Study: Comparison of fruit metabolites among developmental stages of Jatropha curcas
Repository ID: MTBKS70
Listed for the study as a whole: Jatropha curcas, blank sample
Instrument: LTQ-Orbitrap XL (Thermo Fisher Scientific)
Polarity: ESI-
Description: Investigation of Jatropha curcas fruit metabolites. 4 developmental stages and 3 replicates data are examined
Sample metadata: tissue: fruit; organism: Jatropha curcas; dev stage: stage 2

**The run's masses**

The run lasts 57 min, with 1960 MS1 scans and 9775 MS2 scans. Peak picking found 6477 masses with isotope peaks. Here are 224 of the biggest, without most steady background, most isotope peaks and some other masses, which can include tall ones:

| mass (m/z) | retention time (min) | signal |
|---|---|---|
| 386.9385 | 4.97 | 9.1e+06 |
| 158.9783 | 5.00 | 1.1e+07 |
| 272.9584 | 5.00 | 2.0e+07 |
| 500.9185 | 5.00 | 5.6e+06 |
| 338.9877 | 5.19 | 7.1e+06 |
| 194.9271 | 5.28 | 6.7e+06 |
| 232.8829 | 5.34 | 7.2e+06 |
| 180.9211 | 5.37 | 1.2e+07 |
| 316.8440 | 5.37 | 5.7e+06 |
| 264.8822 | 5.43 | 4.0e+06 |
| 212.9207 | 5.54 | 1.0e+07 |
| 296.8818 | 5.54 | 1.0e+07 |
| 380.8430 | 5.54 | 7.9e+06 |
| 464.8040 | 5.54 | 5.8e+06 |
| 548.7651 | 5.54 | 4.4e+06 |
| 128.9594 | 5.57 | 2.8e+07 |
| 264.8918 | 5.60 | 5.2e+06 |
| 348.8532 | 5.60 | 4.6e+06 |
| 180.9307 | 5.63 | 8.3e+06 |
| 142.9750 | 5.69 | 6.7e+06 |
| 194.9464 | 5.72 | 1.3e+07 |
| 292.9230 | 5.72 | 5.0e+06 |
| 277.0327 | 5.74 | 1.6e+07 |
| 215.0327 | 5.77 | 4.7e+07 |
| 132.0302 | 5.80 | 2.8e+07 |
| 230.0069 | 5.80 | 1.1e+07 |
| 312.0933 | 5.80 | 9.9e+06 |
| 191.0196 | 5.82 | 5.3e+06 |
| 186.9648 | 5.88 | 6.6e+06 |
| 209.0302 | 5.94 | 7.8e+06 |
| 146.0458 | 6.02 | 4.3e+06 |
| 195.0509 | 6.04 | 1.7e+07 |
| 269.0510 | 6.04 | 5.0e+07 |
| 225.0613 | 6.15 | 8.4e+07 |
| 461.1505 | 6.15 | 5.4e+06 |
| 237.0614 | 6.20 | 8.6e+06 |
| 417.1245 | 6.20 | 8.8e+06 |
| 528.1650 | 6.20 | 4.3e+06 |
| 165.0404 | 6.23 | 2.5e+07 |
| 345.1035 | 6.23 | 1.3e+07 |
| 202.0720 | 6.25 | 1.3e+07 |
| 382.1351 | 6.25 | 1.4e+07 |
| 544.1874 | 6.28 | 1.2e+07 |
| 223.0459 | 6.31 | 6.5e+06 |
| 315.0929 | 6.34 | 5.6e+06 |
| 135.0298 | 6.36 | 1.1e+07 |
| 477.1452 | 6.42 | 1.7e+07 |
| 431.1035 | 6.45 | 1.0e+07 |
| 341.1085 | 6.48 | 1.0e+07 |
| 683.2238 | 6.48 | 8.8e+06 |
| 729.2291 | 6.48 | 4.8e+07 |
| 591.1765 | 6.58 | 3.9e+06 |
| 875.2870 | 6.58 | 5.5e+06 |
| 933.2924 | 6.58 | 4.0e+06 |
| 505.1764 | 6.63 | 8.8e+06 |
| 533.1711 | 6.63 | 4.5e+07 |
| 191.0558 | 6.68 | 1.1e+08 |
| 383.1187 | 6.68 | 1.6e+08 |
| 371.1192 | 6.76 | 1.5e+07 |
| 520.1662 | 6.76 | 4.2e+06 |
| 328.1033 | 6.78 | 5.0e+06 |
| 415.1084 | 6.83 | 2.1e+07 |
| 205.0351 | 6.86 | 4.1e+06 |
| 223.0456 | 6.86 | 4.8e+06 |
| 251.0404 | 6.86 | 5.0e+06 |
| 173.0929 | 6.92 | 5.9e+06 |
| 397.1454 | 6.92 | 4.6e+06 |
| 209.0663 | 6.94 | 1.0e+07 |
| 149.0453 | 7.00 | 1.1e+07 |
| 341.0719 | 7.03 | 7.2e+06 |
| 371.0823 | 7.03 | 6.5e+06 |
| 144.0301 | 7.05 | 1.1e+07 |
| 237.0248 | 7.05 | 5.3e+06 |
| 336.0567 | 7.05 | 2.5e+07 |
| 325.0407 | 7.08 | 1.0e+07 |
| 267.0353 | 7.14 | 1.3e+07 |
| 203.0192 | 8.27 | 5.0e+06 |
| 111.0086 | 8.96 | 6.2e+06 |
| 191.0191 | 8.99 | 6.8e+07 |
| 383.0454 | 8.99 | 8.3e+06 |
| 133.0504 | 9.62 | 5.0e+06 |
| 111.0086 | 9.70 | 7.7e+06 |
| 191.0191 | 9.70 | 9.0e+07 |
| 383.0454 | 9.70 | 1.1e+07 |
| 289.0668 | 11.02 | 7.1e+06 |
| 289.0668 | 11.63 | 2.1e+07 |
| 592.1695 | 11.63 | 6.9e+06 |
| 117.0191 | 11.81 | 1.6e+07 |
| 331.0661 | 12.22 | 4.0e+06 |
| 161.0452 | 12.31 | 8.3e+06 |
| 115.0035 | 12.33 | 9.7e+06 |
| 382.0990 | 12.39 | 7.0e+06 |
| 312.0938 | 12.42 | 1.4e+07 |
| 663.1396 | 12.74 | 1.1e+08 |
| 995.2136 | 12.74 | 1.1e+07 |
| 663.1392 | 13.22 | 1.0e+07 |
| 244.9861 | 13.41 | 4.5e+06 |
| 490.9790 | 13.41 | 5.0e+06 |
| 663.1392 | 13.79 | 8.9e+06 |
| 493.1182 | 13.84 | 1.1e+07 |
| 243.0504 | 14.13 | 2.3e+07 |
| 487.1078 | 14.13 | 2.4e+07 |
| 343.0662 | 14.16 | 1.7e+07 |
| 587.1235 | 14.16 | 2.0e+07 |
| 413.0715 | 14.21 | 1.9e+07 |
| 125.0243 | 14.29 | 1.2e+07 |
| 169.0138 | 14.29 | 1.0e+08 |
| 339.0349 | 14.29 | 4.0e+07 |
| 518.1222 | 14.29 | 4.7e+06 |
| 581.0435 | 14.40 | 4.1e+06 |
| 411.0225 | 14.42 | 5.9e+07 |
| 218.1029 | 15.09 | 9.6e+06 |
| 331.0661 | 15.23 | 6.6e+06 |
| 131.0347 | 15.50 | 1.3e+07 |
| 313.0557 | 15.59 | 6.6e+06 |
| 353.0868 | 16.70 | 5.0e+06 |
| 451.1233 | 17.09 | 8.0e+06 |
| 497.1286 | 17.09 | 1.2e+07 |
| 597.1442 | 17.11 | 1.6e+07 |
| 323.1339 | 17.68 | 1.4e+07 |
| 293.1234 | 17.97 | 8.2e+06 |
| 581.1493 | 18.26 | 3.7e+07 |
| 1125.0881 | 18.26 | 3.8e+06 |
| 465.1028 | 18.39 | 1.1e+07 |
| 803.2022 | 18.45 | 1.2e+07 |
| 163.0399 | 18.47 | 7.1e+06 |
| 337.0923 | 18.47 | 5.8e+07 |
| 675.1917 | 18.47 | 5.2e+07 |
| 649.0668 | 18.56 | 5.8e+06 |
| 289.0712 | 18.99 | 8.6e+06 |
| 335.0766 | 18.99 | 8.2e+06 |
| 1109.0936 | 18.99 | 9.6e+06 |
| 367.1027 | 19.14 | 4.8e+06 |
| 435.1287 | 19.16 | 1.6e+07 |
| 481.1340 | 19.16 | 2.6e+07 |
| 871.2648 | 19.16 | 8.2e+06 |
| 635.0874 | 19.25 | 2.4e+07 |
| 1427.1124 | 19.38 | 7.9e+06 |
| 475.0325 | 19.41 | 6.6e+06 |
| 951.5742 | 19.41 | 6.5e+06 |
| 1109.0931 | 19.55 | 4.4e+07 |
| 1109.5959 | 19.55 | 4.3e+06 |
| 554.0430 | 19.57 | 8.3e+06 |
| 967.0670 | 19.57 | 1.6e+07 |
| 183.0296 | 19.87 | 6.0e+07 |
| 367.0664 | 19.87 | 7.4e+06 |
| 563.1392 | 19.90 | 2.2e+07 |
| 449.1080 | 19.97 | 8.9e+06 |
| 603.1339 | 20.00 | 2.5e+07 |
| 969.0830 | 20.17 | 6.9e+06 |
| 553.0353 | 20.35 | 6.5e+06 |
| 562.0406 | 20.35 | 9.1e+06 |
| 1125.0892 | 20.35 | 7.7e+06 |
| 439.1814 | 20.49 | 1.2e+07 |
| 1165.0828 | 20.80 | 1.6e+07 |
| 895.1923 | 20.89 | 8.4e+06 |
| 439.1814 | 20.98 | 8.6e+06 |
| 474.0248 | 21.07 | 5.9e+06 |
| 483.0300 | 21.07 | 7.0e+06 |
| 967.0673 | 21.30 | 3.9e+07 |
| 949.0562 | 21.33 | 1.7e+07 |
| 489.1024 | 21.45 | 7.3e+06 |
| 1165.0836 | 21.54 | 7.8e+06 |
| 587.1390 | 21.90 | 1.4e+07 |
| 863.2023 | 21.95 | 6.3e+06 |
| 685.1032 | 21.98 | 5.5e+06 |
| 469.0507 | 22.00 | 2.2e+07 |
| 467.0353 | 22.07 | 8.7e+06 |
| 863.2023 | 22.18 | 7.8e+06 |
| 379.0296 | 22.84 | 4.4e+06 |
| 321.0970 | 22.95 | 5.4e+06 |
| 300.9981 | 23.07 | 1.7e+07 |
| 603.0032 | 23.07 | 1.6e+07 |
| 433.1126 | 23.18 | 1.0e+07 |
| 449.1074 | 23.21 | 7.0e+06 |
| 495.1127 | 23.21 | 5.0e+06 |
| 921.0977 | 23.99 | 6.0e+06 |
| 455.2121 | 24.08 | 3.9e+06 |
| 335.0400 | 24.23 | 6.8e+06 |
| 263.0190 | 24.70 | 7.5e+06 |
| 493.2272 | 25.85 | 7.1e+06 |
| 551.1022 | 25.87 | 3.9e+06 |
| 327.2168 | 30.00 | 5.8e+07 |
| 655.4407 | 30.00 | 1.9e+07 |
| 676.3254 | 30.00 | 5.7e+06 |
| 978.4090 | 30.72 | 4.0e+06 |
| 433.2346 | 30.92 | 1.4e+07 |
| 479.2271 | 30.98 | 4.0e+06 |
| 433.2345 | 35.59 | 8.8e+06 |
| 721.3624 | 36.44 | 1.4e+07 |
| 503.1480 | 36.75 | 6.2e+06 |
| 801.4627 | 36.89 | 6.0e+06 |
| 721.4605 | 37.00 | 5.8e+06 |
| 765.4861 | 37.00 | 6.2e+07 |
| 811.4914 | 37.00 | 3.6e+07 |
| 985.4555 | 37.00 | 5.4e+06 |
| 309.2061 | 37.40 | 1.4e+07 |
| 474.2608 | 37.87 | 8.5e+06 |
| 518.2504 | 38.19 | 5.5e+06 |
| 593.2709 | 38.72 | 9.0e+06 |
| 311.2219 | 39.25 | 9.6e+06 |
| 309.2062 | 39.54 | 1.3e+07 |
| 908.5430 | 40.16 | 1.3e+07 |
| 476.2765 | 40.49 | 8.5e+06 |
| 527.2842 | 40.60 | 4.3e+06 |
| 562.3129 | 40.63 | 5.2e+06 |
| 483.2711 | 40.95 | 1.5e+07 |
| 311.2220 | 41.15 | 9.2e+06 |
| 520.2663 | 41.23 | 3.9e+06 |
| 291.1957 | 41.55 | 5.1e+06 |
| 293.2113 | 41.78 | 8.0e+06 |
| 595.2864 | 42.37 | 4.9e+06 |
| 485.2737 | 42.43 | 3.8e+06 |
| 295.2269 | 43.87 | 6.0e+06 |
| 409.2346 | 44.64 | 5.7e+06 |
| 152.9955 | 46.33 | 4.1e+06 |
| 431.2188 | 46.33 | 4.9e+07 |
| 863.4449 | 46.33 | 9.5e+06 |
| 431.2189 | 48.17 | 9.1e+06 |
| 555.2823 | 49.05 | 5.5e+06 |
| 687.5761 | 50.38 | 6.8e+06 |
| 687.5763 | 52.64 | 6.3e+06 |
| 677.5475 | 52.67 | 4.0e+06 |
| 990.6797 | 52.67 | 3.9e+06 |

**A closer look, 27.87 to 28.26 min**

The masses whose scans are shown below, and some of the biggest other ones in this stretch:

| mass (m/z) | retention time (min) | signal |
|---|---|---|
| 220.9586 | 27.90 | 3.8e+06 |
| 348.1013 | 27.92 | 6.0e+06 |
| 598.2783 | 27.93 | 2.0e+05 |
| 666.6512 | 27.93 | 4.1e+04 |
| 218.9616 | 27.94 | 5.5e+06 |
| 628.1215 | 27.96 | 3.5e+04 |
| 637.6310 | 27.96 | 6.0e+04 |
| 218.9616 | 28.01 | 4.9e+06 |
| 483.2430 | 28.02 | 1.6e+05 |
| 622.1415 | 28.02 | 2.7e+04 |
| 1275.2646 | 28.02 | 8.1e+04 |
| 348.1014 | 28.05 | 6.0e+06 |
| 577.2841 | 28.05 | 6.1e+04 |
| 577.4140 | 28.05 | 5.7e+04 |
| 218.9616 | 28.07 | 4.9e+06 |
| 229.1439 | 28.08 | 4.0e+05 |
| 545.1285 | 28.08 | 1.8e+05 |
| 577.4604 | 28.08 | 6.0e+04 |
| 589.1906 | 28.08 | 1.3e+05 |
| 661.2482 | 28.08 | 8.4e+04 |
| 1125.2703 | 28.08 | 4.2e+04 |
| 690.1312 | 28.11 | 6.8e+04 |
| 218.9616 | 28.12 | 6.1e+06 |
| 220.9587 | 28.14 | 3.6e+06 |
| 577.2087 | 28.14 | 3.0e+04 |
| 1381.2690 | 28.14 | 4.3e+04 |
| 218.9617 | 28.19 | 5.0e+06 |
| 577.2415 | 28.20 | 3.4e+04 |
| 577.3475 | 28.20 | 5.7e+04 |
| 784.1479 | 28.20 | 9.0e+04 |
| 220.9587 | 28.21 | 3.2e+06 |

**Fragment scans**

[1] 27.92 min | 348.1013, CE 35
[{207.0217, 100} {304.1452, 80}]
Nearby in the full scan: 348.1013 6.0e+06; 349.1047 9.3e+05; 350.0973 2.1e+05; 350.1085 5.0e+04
[M-H]- of C16H19N3O4S; a weak lead is Ampicillin, CC1(C)SC2C(NC(=O)C(N)c3ccccc3)C(=O)N2C1C(=O)O or something close to it. A better scan would help confirm this. Estimated probability 0.68.
Annotated peaks:
207.0217 C9H7N2O2S-

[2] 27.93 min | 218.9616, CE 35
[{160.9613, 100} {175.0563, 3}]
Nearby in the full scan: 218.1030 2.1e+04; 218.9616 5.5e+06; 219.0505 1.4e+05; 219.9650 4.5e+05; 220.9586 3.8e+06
Composition C8H5Cl2O3-; not identified further. Much of the strong signal is not assigned to this ion.

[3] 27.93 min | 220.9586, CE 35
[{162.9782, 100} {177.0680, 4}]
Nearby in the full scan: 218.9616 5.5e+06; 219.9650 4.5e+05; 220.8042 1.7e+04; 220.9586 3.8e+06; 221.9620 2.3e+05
Best ion formula, uncertain: C8H5Cl2O3-. What was isolated is the M+2 isotope of that ion.

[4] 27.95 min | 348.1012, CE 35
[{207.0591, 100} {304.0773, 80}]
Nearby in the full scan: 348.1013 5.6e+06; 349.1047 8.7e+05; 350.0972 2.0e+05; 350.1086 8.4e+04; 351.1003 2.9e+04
[M-H]- of C16H19N3O4S; a weak lead is Ampicillin, CC1(C)SC2C(NC(=O)C(N)c3ccccc3)C(=O)N2C1C(=O)O or something close to it. A better scan would help confirm this. Estimated probability 0.68.
Annotated peaks:
304.0773 C14H14N3O3S-
207.0591 C10H11N2OS-

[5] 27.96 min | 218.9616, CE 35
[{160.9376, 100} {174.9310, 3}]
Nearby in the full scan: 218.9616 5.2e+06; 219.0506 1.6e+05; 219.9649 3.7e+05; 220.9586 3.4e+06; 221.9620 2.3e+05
Composition C8H5Cl2O3-; not identified further. A better scan would help confirm this. Much of the strong signal is not assigned to this ion.

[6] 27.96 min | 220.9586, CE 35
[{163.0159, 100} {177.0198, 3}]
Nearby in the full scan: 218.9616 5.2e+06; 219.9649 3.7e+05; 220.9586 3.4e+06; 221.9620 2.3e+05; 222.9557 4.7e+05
Composition C8H5Cl2O3-; not identified further. What was isolated is the M+2 isotope of that ion.

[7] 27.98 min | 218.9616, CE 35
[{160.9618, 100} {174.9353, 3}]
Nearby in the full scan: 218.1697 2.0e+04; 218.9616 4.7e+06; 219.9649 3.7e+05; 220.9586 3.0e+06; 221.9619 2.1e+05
Best ion formula, uncertain: C8H5Cl2O3-. Much of the strong signal is not assigned to this ion.

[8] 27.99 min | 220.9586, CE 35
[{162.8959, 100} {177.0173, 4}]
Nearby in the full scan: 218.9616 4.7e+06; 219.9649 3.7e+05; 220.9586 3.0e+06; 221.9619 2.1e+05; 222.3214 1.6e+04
Best ion formula, uncertain: C8H5Cl2O3-. What was isolated is the M+2 isotope of that ion.

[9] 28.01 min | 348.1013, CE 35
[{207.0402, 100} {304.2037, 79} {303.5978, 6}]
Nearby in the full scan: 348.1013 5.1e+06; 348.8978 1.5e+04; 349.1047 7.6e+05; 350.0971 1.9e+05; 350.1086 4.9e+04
[M-H]- of C16H19N3O4S; a weak lead is Ampicillin, CC1(C)SC2C(NC(=O)C(N)c3ccccc3)C(=O)N2C1C(=O)O or something close to it. A better scan would help confirm this. Estimated probability 0.68.
Annotated peaks:
207.0402 C9H7N2O4-

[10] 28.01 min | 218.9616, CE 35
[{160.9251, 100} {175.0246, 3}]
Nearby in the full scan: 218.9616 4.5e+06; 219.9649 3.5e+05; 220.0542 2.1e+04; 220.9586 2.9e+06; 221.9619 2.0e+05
Best ion formula, uncertain: C8H5Cl2O3-. Much of the strong signal is not assigned to this ion.

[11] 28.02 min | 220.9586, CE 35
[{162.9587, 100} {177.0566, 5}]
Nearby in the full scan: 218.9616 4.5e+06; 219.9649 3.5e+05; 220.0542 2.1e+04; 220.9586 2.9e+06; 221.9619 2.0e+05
Composition C8H5Cl2O3-; not identified further. What was isolated is the M+2 isotope of that ion.

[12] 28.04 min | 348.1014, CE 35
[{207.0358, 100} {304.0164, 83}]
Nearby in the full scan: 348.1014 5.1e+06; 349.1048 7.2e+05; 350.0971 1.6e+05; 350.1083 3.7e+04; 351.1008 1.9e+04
[M-H]- of C16H19N3O4S; a weak lead is Ampicillin, CC1(C)SC2C(NC(=O)C(N)c3ccccc3)C(=O)N2C1C(=O)O or something close to it. A better scan would help confirm this. Estimated probability 0.68.

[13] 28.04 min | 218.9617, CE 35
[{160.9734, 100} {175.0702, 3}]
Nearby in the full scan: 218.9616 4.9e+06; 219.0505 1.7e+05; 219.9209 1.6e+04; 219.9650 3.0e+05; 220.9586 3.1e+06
Best ion formula, uncertain: C8H5Cl2O3-. A better scan would help confirm this. Much of the strong signal is not assigned to this ion.

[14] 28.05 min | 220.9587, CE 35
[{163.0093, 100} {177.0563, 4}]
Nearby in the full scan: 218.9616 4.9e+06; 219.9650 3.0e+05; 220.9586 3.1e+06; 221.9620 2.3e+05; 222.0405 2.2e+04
Composition C8H5Cl2O3-; not identified further. What was isolated is the M+2 isotope of that ion.

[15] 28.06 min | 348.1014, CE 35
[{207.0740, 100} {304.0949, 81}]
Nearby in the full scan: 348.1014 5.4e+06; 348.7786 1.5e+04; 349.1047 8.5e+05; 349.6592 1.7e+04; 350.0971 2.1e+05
[M-H]- of C16H19N3O4S; a weak lead is Ampicillin, CC1(C)SC2C(NC(=O)C(N)c3ccccc3)C(=O)N2C1C(=O)O or something close to it. A better scan would help confirm this. Estimated probability 0.56.

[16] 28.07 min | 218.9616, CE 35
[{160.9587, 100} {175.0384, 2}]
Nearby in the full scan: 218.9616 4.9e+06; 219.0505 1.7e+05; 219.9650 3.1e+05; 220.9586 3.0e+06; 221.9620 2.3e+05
Composition C8H5Cl2O3-; not identified further. Much of the strong signal is not assigned to this ion.

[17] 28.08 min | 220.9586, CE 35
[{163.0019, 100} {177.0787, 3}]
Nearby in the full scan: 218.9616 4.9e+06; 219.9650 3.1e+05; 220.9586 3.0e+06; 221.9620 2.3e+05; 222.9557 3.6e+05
Composition C8H5Cl2O3-; not identified further. What was isolated is the M+2 isotope of that ion.

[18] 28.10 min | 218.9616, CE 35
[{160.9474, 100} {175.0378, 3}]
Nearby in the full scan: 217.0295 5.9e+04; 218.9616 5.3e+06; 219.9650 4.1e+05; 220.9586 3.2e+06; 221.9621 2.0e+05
Best ion formula, uncertain: C8H5Cl2O3-. Much of the strong signal is not assigned to this ion.

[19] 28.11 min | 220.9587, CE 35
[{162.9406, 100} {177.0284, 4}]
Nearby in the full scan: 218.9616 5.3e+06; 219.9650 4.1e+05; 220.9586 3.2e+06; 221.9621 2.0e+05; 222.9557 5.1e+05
Best ion formula, uncertain: C8H5Cl2O3-. What was isolated is the M+2 isotope of that ion.

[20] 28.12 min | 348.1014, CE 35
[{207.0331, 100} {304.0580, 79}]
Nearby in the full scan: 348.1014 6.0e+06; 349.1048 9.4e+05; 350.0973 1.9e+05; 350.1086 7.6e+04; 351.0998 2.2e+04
[M-H]- of C16H19N3O4S; a weak lead is Ampicillin, CC1(C)SC2C(NC(=O)C(N)c3ccccc3)C(=O)N2C1C(=O)O or something close to it. A better scan would help confirm this. Estimated probability 0.56.

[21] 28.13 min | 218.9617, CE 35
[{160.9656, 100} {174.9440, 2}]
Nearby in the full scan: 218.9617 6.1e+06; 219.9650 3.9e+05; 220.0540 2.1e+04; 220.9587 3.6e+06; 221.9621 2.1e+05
Best ion formula, uncertain: C8H5Cl2O3-. Much of the strong signal is not assigned to this ion.

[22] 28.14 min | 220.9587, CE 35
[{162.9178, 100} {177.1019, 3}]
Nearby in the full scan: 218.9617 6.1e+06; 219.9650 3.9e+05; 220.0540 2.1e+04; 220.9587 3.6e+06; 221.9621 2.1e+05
Best ion formula, uncertain: C8H5Cl2O3-. What was isolated is the M+2 isotope of that ion.

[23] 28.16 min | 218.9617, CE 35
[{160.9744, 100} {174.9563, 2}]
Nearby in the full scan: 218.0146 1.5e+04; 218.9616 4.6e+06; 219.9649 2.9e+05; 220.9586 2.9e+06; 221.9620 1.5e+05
Best ion formula, uncertain: C8H5Cl2O3-. A better scan would help confirm this. Much of the strong signal is not assigned to this ion.

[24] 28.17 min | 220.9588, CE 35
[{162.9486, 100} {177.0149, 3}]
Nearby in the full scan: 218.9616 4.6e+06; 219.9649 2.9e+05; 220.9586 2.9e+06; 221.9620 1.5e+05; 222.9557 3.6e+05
Composition C8H5Cl2O3-; not identified further. What was isolated is the M+2 isotope of that ion.

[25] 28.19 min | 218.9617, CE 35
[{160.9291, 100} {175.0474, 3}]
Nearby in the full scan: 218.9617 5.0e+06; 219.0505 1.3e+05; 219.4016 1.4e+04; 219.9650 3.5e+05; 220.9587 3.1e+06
Composition C8H5Cl2O3-; not identified further. A better scan would help confirm this. Much of the strong signal is not assigned to this ion.

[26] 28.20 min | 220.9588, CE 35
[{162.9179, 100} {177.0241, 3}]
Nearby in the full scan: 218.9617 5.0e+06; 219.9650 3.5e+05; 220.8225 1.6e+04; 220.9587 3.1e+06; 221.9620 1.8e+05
Best ion formula, uncertain: C8H5Cl2O3-. What was isolated is the M+2 isotope of that ion.

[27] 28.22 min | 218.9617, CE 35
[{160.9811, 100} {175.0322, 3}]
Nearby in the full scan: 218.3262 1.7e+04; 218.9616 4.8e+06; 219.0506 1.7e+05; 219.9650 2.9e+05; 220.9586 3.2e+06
Best ion formula, uncertain: C8H5Cl2O3-. A better scan would help confirm this. Much of the strong signal is not assigned to this ion.

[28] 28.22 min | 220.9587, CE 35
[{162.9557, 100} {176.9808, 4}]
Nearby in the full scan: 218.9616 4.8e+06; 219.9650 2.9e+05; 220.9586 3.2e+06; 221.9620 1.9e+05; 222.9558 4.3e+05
Composition C8H5Cl2O3-; not identified further. What was isolated is the M+2 isotope of that ion.

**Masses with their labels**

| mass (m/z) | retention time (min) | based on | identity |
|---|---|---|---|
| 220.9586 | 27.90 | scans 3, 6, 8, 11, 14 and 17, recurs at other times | perhaps an isotope peak of C8H5Cl2O3- (perhaps background, or a peak's tail) |
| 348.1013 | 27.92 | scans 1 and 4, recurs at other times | tentatively Ampicillin or an isomer, C16H19N3O4S [M-H]- (perhaps background, or a peak's tail) |
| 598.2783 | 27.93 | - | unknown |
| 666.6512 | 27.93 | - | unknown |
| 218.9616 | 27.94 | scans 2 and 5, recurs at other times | probably C8H5Cl2O3- (the spectrum may be mixed) (perhaps background, or a peak's tail) |
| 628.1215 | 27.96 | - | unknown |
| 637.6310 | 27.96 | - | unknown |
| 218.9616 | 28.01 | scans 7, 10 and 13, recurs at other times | tentatively C8H5Cl2O3- (the spectrum may be mixed) (perhaps background, or a peak's tail) |
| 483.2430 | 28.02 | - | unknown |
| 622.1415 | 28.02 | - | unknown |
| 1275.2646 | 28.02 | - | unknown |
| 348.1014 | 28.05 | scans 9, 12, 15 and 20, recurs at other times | tentatively Ampicillin or an isomer, C16H19N3O4S [M-H]- (perhaps background, or a peak's tail) |
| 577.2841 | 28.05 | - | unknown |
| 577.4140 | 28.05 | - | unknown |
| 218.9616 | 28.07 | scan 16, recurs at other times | probably C8H5Cl2O3- (the spectrum may be mixed) (perhaps background, or a peak's tail) |
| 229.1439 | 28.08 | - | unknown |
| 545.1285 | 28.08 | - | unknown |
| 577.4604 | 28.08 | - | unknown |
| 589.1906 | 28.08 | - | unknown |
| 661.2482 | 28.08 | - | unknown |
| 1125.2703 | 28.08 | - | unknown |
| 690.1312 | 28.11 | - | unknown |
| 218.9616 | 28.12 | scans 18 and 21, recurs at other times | tentatively C8H5Cl2O3- (the spectrum may be mixed) (perhaps background, or a peak's tail) |
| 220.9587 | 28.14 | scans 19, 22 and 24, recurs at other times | perhaps an isotope peak of C8H5Cl2O3- (perhaps background, or a peak's tail) |
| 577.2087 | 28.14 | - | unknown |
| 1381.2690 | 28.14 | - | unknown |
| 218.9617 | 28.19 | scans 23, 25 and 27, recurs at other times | tentatively C8H5Cl2O3- (the spectrum may be mixed) (perhaps background, or a peak's tail) |
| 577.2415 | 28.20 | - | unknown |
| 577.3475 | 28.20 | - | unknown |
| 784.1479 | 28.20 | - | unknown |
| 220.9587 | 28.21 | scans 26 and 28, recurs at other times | perhaps an isotope peak of C8H5Cl2O3- (perhaps background, or a peak's tail) |